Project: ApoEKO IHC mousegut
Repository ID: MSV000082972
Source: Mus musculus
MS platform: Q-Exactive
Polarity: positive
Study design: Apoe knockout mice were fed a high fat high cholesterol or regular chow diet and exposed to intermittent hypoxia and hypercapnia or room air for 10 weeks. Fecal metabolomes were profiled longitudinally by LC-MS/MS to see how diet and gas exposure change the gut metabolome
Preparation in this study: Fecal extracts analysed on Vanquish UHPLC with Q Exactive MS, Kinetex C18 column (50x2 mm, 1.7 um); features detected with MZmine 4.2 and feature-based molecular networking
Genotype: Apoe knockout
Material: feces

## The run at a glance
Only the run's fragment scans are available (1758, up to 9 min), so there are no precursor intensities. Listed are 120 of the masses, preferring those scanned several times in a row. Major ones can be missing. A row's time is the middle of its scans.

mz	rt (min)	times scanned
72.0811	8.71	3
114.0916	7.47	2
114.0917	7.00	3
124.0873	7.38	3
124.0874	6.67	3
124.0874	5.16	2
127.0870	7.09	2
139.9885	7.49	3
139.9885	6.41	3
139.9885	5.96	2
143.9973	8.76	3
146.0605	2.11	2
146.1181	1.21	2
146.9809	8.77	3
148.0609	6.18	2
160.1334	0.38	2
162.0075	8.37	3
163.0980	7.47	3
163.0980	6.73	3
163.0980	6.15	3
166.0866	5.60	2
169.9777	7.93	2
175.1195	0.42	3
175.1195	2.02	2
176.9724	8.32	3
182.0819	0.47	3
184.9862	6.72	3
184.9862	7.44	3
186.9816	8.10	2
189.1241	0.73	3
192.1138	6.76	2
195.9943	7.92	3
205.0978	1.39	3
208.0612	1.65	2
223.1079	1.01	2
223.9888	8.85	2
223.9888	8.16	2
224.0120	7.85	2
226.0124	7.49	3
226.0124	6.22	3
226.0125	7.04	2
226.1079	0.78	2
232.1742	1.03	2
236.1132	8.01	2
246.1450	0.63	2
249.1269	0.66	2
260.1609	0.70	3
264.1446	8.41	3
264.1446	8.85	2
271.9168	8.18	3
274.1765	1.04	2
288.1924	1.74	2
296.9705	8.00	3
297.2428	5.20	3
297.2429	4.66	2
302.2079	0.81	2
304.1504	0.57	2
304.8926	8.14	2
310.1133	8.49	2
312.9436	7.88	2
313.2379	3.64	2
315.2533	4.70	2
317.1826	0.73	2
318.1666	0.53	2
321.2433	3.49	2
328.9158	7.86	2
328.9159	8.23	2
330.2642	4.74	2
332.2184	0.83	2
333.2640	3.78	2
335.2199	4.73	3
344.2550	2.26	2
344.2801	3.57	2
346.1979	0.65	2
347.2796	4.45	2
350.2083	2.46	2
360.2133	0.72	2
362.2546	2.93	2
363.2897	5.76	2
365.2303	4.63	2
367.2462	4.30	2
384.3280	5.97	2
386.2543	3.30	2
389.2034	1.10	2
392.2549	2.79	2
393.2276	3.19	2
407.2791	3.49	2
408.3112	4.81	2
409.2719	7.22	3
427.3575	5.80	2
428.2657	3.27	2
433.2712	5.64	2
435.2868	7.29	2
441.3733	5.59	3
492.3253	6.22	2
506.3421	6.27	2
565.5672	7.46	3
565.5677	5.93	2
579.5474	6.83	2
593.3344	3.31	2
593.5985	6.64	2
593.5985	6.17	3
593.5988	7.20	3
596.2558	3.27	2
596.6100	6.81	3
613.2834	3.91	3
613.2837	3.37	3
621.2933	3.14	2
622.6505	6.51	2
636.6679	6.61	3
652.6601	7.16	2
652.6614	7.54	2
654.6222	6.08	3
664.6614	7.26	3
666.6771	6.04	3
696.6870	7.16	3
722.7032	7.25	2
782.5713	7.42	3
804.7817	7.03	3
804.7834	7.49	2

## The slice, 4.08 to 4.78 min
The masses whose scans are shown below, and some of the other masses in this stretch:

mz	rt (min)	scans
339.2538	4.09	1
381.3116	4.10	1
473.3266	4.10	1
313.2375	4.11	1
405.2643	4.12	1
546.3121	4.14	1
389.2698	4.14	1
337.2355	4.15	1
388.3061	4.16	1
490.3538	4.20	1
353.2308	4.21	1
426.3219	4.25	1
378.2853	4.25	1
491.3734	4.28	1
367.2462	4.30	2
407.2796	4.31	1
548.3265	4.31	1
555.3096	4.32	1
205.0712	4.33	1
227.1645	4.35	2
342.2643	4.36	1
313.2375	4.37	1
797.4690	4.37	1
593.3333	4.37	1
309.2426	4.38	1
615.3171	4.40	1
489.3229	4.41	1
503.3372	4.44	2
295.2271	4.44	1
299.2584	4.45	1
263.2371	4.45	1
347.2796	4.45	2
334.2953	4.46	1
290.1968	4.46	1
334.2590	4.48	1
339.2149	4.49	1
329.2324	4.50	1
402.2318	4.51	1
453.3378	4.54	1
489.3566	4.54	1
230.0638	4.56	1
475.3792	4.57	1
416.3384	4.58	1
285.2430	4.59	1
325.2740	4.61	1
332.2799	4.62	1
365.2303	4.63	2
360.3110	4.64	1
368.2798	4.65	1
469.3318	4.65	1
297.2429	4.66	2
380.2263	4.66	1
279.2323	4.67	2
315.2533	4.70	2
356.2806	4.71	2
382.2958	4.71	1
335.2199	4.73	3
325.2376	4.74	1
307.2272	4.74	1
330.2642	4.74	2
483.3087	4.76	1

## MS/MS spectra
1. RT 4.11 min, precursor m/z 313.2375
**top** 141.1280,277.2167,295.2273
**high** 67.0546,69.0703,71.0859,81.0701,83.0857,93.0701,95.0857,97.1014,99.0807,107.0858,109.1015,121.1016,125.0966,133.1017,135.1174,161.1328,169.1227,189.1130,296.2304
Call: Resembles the [M+H]+ spectrum of FA 18:2;O (m/z 297.2424); the precursor differs by +O. So [M+H]+ of C18H32O4. The scaffold is a hypothesis.
Fragment ions: 295.2273: C18H31O3+; 277.2167: C18H29O2+; 169.1227: C10H17O2+; 161.1328: C12H17+; 135.1174: C10H15+; 133.1017: C10H13+; 125.0966: C8H13O+; 121.1016: C9H13+; 109.1015: C8H13+; 107.0858: C8H11+; 99.0807: C6H11O+; 97.1014: C7H13+; 95.0857: C7H11+; 93.0701: C7H9+; 83.0857: C6H11+; 81.0701: C6H9+; 71.0859: C5H11+; 69.0703: C5H9+; 67.0546: C5H7+

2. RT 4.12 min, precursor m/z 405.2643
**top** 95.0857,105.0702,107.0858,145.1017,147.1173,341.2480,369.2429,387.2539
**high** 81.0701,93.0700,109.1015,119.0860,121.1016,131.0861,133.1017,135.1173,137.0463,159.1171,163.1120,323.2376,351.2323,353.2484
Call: Level 3: related to the [M+H-H2O]+ ion of cholic acid, CC(CCC(=O)O)C1CCC2C3C(O)CC4CC(O)CCC4(C)C3CC(O)C12C, with +O -H2 (+13.9793 Da). Ion formula C24H37O5+. Treat the relationship as a lead only.
Fragment ions: 387.2539: C24H35O4+; 369.2429: C24H33O3+; 351.2323: C24H31O2+; 323.2376: C23H31O+; 163.1120: C11H15O+; 159.1171: C12H15+; 147.1173: C11H15+; 145.1017: C11H13+; 135.1173: C10H15+; 133.1017: C10H13+; 131.0861: C10H11+; 121.1016: C9H13+; 119.0860: C9H11+; 109.1015: C8H13+; 107.0858: C8H11+; 105.0702: C8H9+; 95.0857: C7H11+; 93.0700: C7H9+; 81.0701: C6H9+

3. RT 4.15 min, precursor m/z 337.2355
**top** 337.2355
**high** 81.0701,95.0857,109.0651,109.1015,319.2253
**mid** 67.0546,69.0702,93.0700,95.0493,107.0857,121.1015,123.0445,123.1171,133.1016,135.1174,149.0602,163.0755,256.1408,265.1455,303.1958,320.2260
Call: Composition C18H34NaO4+; not identified further. This ion alone may not settle the call. (p = 0.90).
Fragment ions: 337.2355: precursor; 319.2253: C18H32NaO3+; 135.1174: C10H15+; 133.1016: C10H13+; 123.1171: C9H15+; 123.0445: C7H7O2+; 121.1015: C9H13+; 109.1015: C8H13+; 109.0651: C7H9O+; 107.0857: C8H11+; 95.0857: C7H11+; 95.0493: C6H7O+; 93.0700: C7H9+; 81.0701: C6H9+; 69.0702: C5H9+; 67.0546: C5H7+

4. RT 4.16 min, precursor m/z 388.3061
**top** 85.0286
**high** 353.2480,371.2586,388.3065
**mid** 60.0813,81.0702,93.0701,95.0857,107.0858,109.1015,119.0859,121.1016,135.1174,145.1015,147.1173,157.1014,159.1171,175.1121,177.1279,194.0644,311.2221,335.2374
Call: [M+H]+ of CAR 14:0;O, C21H41NO5 (rule-based lipid annotation). Only the carbons, unsaturation and extra oxygens of the chain are known.
Fragment ions: 388.3065: precursor; 311.2221: C18H31O4+; 177.1279: C12H17O+; 175.1121: C12H15O+; 159.1171: C12H15+; 157.1014: C12H13+; 147.1173: C11H15+; 145.1015: C11H13+; 135.1174: C10H15+; 121.1016: C9H13+; 119.0859: C9H11+; 109.1015: C8H13+; 107.0858: C8H11+; 95.0857: C7H11+; 93.0701: C7H9+; 85.0286: C4H5O2+; 81.0702: C6H9+; 60.0813: C3H10N+

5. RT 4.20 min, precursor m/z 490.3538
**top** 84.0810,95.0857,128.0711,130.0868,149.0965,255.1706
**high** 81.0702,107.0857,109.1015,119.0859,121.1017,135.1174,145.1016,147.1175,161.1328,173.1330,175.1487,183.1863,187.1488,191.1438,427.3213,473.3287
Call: Composition C29H48NO5+; not identified further. (p = 0.96).
Fragment ions: 473.3287: C29H45O5+; 427.3213: C28H43O3+; 191.1438: C13H19O+; 187.1488: C14H19+; 175.1487: C13H19+; 173.1330: C13H17+; 161.1328: C12H17+; 149.0965: C10H13O+; 147.1175: C11H15+; 145.1016: C11H13+; 135.1174: C10H15+; 121.1017: C9H13+; 119.0859: C9H11+; 109.1015: C8H13+; 107.0857: C8H11+; 95.0857: C7H11+; 81.0702: C6H9+

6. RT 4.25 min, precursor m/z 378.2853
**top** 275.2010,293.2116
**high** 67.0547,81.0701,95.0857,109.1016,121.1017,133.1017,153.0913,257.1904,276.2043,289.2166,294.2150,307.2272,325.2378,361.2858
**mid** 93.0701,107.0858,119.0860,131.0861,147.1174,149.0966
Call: C19H40NO6+; most likely C19H36O6 as [M+NH4]+. No structure assigned. (p = 0.99).
Fragment ions: 325.2378: C19H33O4+; 307.2272: C19H31O3+; 293.2116: C18H29O3+; 289.2166: C19H29O2+; 275.2010: C18H27O2+; 153.0913: C9H13O2+; 149.0966: C10H13O+; 147.1174: C11H15+; 133.1017: C10H13+; 131.0861: C10H11+; 121.1017: C9H13+; 119.0860: C9H11+; 109.1016: C8H13+; 107.0858: C8H11+; 95.0857: C7H11+; 93.0701: C7H9+; 81.0701: C6H9+; 67.0547: C5H7+

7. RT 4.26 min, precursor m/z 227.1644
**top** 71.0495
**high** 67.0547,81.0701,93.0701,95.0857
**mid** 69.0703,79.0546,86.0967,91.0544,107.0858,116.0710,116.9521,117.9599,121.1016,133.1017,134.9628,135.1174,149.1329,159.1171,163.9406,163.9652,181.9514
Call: Composition C13H23O3+; not identified further. (p = 1.00).
Fragment ions: 159.1171: C12H15+; 149.1329: C11H17+; 135.1174: C10H15+; 133.1017: C10H13+; 121.1016: C9H13+; 107.0858: C8H11+; 95.0857: C7H11+; 93.0701: C7H9+; 91.0544: C7H7+; 81.0701: C6H9+; 79.0546: C6H7+; 71.0495: C4H7O+; 69.0703: C5H9+; 67.0547: C5H7+

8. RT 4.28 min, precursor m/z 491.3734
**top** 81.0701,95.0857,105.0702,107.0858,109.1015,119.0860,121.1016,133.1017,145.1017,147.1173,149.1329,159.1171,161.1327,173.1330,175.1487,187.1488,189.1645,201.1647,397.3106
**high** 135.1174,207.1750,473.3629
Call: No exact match. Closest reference: Panaxatriol, CC1(C)CCCC(C)(C2CCC3(C)C2C(O)CC2C4(C)CCC(O)C(C)(C)C4C(O)CC23C)O1 ([M+H-H2O]+ 459.3833), shifted by +31.9898 (+O2). Ion formula C30H51O5+. The formula is firmer than the structure.
Fragment ions: 473.3629: C30H49O4+; 207.1750: C14H23O+; 201.1647: C15H21+; 189.1645: C14H21+; 187.1488: C14H19+; 175.1487: C13H19+; 173.1330: C13H17+; 161.1327: C12H17+; 159.1171: C12H15+; 149.1329: C11H17+; 147.1173: C11H15+; 145.1017: C11H13+; 135.1174: C10H15+; 133.1017: C10H13+; 121.1016: C9H13+; 119.0860: C9H11+; 109.1015: C8H13+; 107.0858: C8H11+; 105.0702: C8H9+; 95.0857: C7H11+; 81.0701: C6H9+

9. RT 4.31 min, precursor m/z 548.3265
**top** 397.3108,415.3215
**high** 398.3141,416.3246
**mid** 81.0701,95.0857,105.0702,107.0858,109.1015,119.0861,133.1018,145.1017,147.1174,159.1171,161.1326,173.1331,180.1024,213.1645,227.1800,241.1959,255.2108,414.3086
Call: C27H50NO8S+; most likely C27H46O8S as [M+NH4]+. No structure assigned.

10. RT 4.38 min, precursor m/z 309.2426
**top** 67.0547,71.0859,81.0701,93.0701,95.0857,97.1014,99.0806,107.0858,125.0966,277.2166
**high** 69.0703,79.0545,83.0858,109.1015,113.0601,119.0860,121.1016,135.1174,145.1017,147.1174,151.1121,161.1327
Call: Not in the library, but it fragments like FA 18:3;O offset by +14.0157 = +CH2. Formula C19H32O3, [M+H]+. Most simply one more CH2 (methylated form or homolog), position undetermined. Treat the relationship as a lead only.
Fragment ions: 277.2166: C18H29O2+; 161.1327: C12H17+; 151.1121: C10H15O+; 147.1174: C11H15+; 145.1017: C11H13+; 135.1174: C10H15+; 125.0966: C8H13O+; 121.1016: C9H13+; 119.0860: C9H11+; 109.1015: C8H13+; 107.0858: C8H11+; 99.0806: C6H11O+; 97.1014: C7H13+; 95.0857: C7H11+; 93.0701: C7H9+; 83.0858: C6H11+; 81.0701: C6H9+; 79.0545: C6H7+; 71.0859: C5H11+; 69.0703: C5H9+; 67.0547: C5H7+

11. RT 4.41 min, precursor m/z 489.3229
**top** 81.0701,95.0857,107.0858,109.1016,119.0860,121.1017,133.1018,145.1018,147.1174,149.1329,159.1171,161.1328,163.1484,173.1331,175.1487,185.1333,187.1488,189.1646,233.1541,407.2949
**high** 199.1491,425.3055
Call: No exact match. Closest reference: Arjungenin, CC1(C)CCC2(C(=O)O)CCC3(C)C(=CCC4C5(C)CC(O)C(O)C(C)(CO)C5CCC43C)C2C1O ([M+H-H2O]+ 487.3418), shifted by +1.9793 (+O -CH2). That gives C29H45O6+. The formula is firmer than the structure.
Fragment ions: 407.2949: C28H39O2+; 199.1491: C15H19+; 189.1646: C14H21+; 187.1488: C14H19+; 185.1333: C14H17+; 175.1487: C13H19+; 173.1331: C13H17+; 163.1484: C12H19+; 161.1328: C12H17+; 159.1171: C12H15+; 147.1174: C11H15+; 145.1018: C11H13+; 133.1018: C10H13+; 121.1017: C9H13+; 119.0860: C9H11+; 109.1016: C8H13+; 95.0857: C7H11+

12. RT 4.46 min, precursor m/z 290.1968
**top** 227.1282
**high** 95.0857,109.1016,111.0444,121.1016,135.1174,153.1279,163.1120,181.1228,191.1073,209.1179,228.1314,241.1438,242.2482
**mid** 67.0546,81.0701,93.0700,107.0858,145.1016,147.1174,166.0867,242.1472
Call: C14H28NO5+; most likely C14H24O5 as [M+NH4]+. No structure assigned. (p = 0.96).
Fragment ions: 241.1438: C13H21O4+; 227.1282: C12H19O4+; 209.1179: C12H17O3+; 191.1073: C12H15O2+; 181.1228: C11H17O2+; 163.1120: C11H15O+; 153.1279: C10H17O+; 147.1174: C11H15+; 145.1016: C11H13+; 135.1174: C10H15+; 121.1016: C9H13+; 111.0444: C6H7O2+; 109.1016: C8H13+; 107.0858: C8H11+; 95.0857: C7H11+; 93.0700: C7H9+; 81.0701: C6H9+; 67.0546: C5H7+

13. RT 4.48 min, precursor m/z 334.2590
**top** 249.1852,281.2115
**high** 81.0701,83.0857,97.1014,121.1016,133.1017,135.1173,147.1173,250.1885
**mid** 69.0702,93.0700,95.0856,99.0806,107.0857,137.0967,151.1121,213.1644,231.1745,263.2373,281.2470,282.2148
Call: C17H36NO5+; most likely C17H32O5 as [M+NH4]+. No structure assigned. (p = 0.99).
Fragment ions: 281.2115: C17H29O3+; 249.1852: C16H25O2+; 231.1745: C16H23O+; 151.1121: C10H15O+; 147.1173: C11H15+; 137.0967: C9H13O+; 135.1173: C10H15+; 133.1017: C10H13+; 121.1016: C9H13+; 107.0857: C8H11+; 99.0806: C6H11O+; 97.1014: C7H13+; 95.0856: C7H11+; 93.0700: C7H9+; 83.0857: C6H11+; 81.0701: C6H9+; 69.0702: C5H9+

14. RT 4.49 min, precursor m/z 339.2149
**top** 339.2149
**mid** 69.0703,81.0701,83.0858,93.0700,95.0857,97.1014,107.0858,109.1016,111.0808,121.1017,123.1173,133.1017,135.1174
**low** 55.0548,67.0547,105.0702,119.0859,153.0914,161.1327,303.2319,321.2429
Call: Appears at about the same time as scan 13, and together they fit one molecule, C17H32O5, as [M+NH4]+ there and [M+Na]+ here. So this ion is probably C17H32NaO5+.
Fragment ions: 339.2149: precursor; 161.1327: C12H17+; 153.0914: C9H13O2+; 135.1174: C10H15+; 133.1017: C10H13+; 123.1173: C9H15+; 121.1017: C9H13+; 119.0859: C9H11+; 111.0808: C7H11O+; 109.1016: C8H13+; 107.0858: C8H11+; 105.0702: C8H9+; 97.1014: C7H13+; 95.0857: C7H11+; 93.0700: C7H9+; 83.0858: C6H11+; 81.0701: C6H9+; 69.0703: C5H9+; 67.0547: C5H7+; 55.0548: C4H7+

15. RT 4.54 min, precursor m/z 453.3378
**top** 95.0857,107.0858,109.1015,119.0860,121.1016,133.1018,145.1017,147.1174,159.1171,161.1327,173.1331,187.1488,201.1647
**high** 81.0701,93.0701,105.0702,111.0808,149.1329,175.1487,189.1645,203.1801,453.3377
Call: Composition C30H45O3+; not identified further. (p = 1.00).
Fragment ions: 453.3377: precursor; 203.1801: C15H23+; 201.1647: C15H21+; 189.1645: C14H21+; 187.1488: C14H19+; 175.1487: C13H19+; 173.1331: C13H17+; 161.1327: C12H17+; 159.1171: C12H15+; 149.1329: C11H17+; 147.1174: C11H15+; 145.1017: C11H13+; 133.1018: C10H13+; 121.1016: C9H13+; 119.0860: C9H11+; 111.0808: C7H11O+; 109.1015: C8H13+; 107.0858: C8H11+; 105.0702: C8H9+; 95.0857: C7H11+; 93.0701: C7H9+; 81.0701: C6H9+

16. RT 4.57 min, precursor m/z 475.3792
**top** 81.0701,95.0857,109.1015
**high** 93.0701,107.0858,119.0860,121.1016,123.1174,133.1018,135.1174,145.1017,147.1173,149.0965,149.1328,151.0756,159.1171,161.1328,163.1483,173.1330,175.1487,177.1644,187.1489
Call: Formula only (level 4): ion C30H51O4+; adduct uncertain.
Fragment ions: 187.1489: C14H19+; 177.1644: C13H21+; 175.1487: C13H19+; 173.1330: C13H17+; 163.1483: C12H19+; 161.1328: C12H17+; 159.1171: C12H15+; 151.0756: C9H11O2+; 149.1328: C11H17+; 149.0965: C10H13O+; 147.1173: C11H15+; 145.1017: C11H13+; 135.1174: C10H15+; 133.1018: C10H13+; 123.1174: C9H15+; 121.1016: C9H13+; 119.0860: C9H11+; 109.1015: C8H13+; 107.0858: C8H11+; 95.0857: C7H11+; 93.0701: C7H9+; 81.0701: C6H9+

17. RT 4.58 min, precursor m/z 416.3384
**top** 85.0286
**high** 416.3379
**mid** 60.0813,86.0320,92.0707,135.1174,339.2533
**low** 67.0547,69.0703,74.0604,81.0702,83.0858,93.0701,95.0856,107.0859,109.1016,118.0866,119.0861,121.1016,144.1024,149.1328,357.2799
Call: Level 3: CAR 16:0;O | C23H45NO5 | [M+H]+.
Fragment ions: 416.3379: precursor; 339.2533: C20H35O4+; 135.1174: C10H15+; 92.0707: C3H10NO2+; 85.0286: C4H5O2+; 60.0813: C3H10N+

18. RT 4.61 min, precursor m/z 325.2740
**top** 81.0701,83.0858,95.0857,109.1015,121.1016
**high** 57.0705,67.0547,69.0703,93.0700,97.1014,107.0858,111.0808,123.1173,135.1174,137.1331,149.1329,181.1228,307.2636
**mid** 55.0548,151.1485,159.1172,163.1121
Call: Composition C20H37O3+; not identified further. (p = 1.00).
Fragment ions: 307.2636: C20H35O2+; 181.1228: C11H17O2+; 163.1121: C11H15O+; 159.1172: C12H15+; 151.1485: C11H19+; 149.1329: C11H17+; 137.1331: C10H17+; 135.1174: C10H15+; 123.1173: C9H15+; 121.1016: C9H13+; 111.0808: C7H11O+; 109.1015: C8H13+; 107.0858: C8H11+; 97.1014: C7H13+; 95.0857: C7H11+; 93.0700: C7H9+; 83.0858: C6H11+; 81.0701: C6H9+; 69.0703: C5H9+; 67.0547: C5H7+; 57.0705: C4H9+; 55.0548: C4H7+

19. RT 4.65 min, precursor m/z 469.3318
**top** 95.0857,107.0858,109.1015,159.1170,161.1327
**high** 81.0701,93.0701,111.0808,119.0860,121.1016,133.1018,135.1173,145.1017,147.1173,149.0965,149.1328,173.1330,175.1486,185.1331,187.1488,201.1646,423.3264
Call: Composition C30H45O4+; not identified further. (p = 1.00). Likely class: Prenol lipids.
Fragment ions: 423.3264: C29H43O2+; 201.1646: C15H21+; 187.1488: C14H19+; 185.1331: C14H17+; 175.1486: C13H19+; 173.1330: C13H17+; 161.1327: C12H17+; 159.1170: C12H15+; 149.1328: C11H17+; 149.0965: C10H13O+; 147.1173: C11H15+; 145.1017: C11H13+; 135.1173: C10H15+; 133.1018: C10H13+; 121.1016: C9H13+; 119.0860: C9H11+; 111.0808: C7H11O+; 109.1015: C8H13+; 107.0858: C8H11+; 95.0857: C7H11+; 93.0701: C7H9+; 81.0701: C6H9+

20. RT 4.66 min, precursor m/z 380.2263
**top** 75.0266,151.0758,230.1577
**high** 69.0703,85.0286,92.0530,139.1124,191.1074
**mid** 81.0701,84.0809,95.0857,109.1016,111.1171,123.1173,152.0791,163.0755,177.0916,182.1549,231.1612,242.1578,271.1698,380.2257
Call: C21H34NO3S+; most likely C21H33NO3S as [M+H]+. No structure assigned. (p = 0.99). Likely class: Benzopyrans.
Candidates for C21H33NO3S [M+H]+, with the chance of each: CSCCNC(=O)C(C)CCCC1(C)CCc2cc(O)c(C)c(C)c2O1 (in silico) 0.21; none of these 0.79
Fragment ions: 380.2257: precursor; 271.1698: C18H23O2+; 242.1578: C13H24NOS+; 230.1577: C12H24NOS+; 191.1074: C12H15O2+; 182.1549: C11H20NO+; 177.0916: C11H13O2+; 163.0755: C10H11O2+; 151.0758: C9H11O2+; 139.1124: C9H15O+; 123.1173: C9H15+; 111.1171: C8H15+; 109.1016: C8H13+; 95.0857: C7H11+; 92.0530: C3H10NS+; 85.0286: C4H5O2+; 84.0809: C5H10N+; 81.0701: C6H9+; 75.0266: C3H7S+; 69.0703: C5H9+

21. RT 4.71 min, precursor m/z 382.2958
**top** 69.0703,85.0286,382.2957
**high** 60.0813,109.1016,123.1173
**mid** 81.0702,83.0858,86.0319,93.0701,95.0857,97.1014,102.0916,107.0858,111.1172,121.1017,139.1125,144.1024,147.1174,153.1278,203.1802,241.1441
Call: Composition C22H40NO4+; not identified further. (p = 1.00).
Fragment ions: 382.2957: precursor; 241.1441: C13H21O4+; 203.1802: C15H23+; 153.1278: C10H17O+; 147.1174: C11H15+; 144.1024: C7H14NO2+; 139.1125: C9H15O+; 123.1173: C9H15+; 121.1017: C9H13+; 111.1172: C8H15+; 109.1016: C8H13+; 107.0858: C8H11+; 102.0916: C5H12NO+; 97.1014: C7H13+; 95.0857: C7H11+; 93.0701: C7H9+; 85.0286: C4H5O2+; 83.0858: C6H11+; 81.0702: C6H9+; 69.0703: C5H9+; 60.0813: C3H10N+

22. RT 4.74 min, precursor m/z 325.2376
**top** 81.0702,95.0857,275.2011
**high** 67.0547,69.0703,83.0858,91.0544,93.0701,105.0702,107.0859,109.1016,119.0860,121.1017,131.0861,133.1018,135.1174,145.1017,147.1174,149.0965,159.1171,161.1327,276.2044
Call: Composition C19H33O4+; not identified further. (p = 1.00).
Fragment ions: 275.2011: C18H27O2+; 161.1327: C12H17+; 159.1171: C12H15+; 149.0965: C10H13O+; 147.1174: C11H15+; 145.1017: C11H13+; 135.1174: C10H15+; 133.1018: C10H13+; 131.0861: C10H11+; 121.1017: C9H13+; 119.0860: C9H11+; 109.1016: C8H13+; 107.0859: C8H11+; 105.0702: C8H9+; 95.0857: C7H11+; 93.0701: C7H9+; 91.0544: C7H7+; 83.0858: C6H11+; 81.0702: C6H9+; 69.0703: C5H9+; 67.0547: C5H7+

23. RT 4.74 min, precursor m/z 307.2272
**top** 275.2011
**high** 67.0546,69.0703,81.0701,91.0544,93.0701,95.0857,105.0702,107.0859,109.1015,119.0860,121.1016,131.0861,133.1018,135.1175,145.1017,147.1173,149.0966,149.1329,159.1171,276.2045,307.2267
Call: Composition C19H31O3+; not identified further. (p = 1.00).
Candidates for C19H30O3 [M+H]+, with the chance of each: CCC=CCC1C(=O)C=CC1CCCCCCCC(=O)OC 0.10; none of these 0.90
Fragment ions: 307.2267: precursor; 275.2011: C18H27O2+; 159.1171: C12H15+; 149.1329: C11H17+; 149.0966: C10H13O+; 147.1173: C11H15+; 145.1017: C11H13+; 135.1175: C10H15+; 133.1018: C10H13+; 131.0861: C10H11+; 121.1016: C9H13+; 119.0860: C9H11+; 109.1015: C8H13+; 107.0859: C8H11+; 105.0702: C8H9+; 95.0857: C7H11+; 93.0701: C7H9+; 91.0544: C7H7+; 81.0701: C6H9+; 69.0703: C5H9+; 67.0546: C5H7+

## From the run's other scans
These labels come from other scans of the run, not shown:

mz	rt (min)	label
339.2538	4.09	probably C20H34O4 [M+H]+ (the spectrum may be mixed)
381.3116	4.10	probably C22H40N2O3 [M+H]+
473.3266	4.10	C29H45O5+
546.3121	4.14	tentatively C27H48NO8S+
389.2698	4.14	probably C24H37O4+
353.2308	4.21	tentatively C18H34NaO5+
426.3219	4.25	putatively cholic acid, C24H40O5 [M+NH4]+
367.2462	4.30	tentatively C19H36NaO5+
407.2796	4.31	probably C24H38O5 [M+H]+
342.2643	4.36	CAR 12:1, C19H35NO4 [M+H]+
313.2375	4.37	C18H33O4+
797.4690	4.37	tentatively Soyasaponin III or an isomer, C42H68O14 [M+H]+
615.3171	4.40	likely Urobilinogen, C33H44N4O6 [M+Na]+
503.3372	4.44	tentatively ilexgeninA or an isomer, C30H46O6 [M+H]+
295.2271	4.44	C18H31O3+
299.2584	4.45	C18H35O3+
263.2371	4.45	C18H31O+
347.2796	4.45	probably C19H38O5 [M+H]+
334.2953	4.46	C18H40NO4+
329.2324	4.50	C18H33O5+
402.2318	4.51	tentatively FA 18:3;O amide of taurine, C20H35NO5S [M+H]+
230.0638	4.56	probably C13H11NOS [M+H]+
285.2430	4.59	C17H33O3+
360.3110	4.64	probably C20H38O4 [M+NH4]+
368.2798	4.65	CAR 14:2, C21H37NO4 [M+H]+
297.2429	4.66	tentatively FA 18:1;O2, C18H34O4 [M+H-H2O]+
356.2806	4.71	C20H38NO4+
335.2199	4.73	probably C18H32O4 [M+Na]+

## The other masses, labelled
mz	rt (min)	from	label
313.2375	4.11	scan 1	probably C18H32O4 [M+H]+
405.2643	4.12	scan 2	C24H37O5+
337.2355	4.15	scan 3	probably C18H34NaO4+
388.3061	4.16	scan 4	CAR 14:0;O, C21H41NO5 [M+H]+
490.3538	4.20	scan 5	C29H48NO5+
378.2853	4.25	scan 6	probably C19H36O6 [M+NH4]+
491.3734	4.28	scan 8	C30H51O5+
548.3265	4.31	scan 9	probably C27H46O8S [M+NH4]+
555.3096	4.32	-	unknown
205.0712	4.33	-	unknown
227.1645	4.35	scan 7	C13H23O3+
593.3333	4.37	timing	probably [M+H]+ of the molecule that gives 615.3171 (likely Urobilinogen)
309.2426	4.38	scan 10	probably C19H32O3 [M+H]+
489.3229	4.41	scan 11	C29H45O6+
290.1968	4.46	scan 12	probably C14H24O5 [M+NH4]+
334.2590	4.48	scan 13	probably C17H32O5 [M+NH4]+
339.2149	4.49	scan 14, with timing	probably [M+Na]+ of the molecule that gives 334.2590 (C17H32O5)
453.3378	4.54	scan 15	C30H45O3+
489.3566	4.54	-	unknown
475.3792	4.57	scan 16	C30H51O4+
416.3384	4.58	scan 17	CAR 16:0;O, C23H45NO5 [M+H]+
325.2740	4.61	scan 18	C20H37O3+
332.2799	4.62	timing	probably [M+NH4]+ of the molecule that gives 297.2429 (tentatively FA 18:1;O2)
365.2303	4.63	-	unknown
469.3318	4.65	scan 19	C30H45O4+
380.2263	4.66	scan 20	probably C21H33NO3S [M+H]+
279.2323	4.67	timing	probably [M+H-2H2O]+ of the molecule that gives 297.2429 (tentatively FA 18:1;O2)
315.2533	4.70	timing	probably [M+H]+ of the molecule that gives 297.2429 (tentatively FA 18:1;O2)
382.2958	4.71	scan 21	C22H40NO4+
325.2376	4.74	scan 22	C19H33O4+
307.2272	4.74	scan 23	C19H31O3+
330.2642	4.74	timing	probably [M+NH4]+ of the molecule that gives 335.2199 (C18H32O4)
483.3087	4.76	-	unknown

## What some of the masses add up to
- At 4.40 min, 2 masses probably come from one molecule, likely Urobilinogen (C33H44N4O6): 615.3171 [M+Na]+ and 593.3333 [M+H]+.
- At 4.48 min, 2 masses probably come from one molecule, C17H32O5: 334.2590 [M+NH4]+ and 339.2149 [M+Na]+.
- At 4.66 min, 4 masses probably come from one molecule, tentatively FA 18:1;O2 (C18H34O4): 297.2429 [M+H-H2O]+, 315.2533 [M+H]+, 332.2799 [M+NH4]+ and 279.2323 [M+H-2H2O]+.
- At 4.73 min, 2 masses probably come from one molecule, C18H32O4: 335.2199 [M+Na]+ and 330.2642 [M+NH4]+.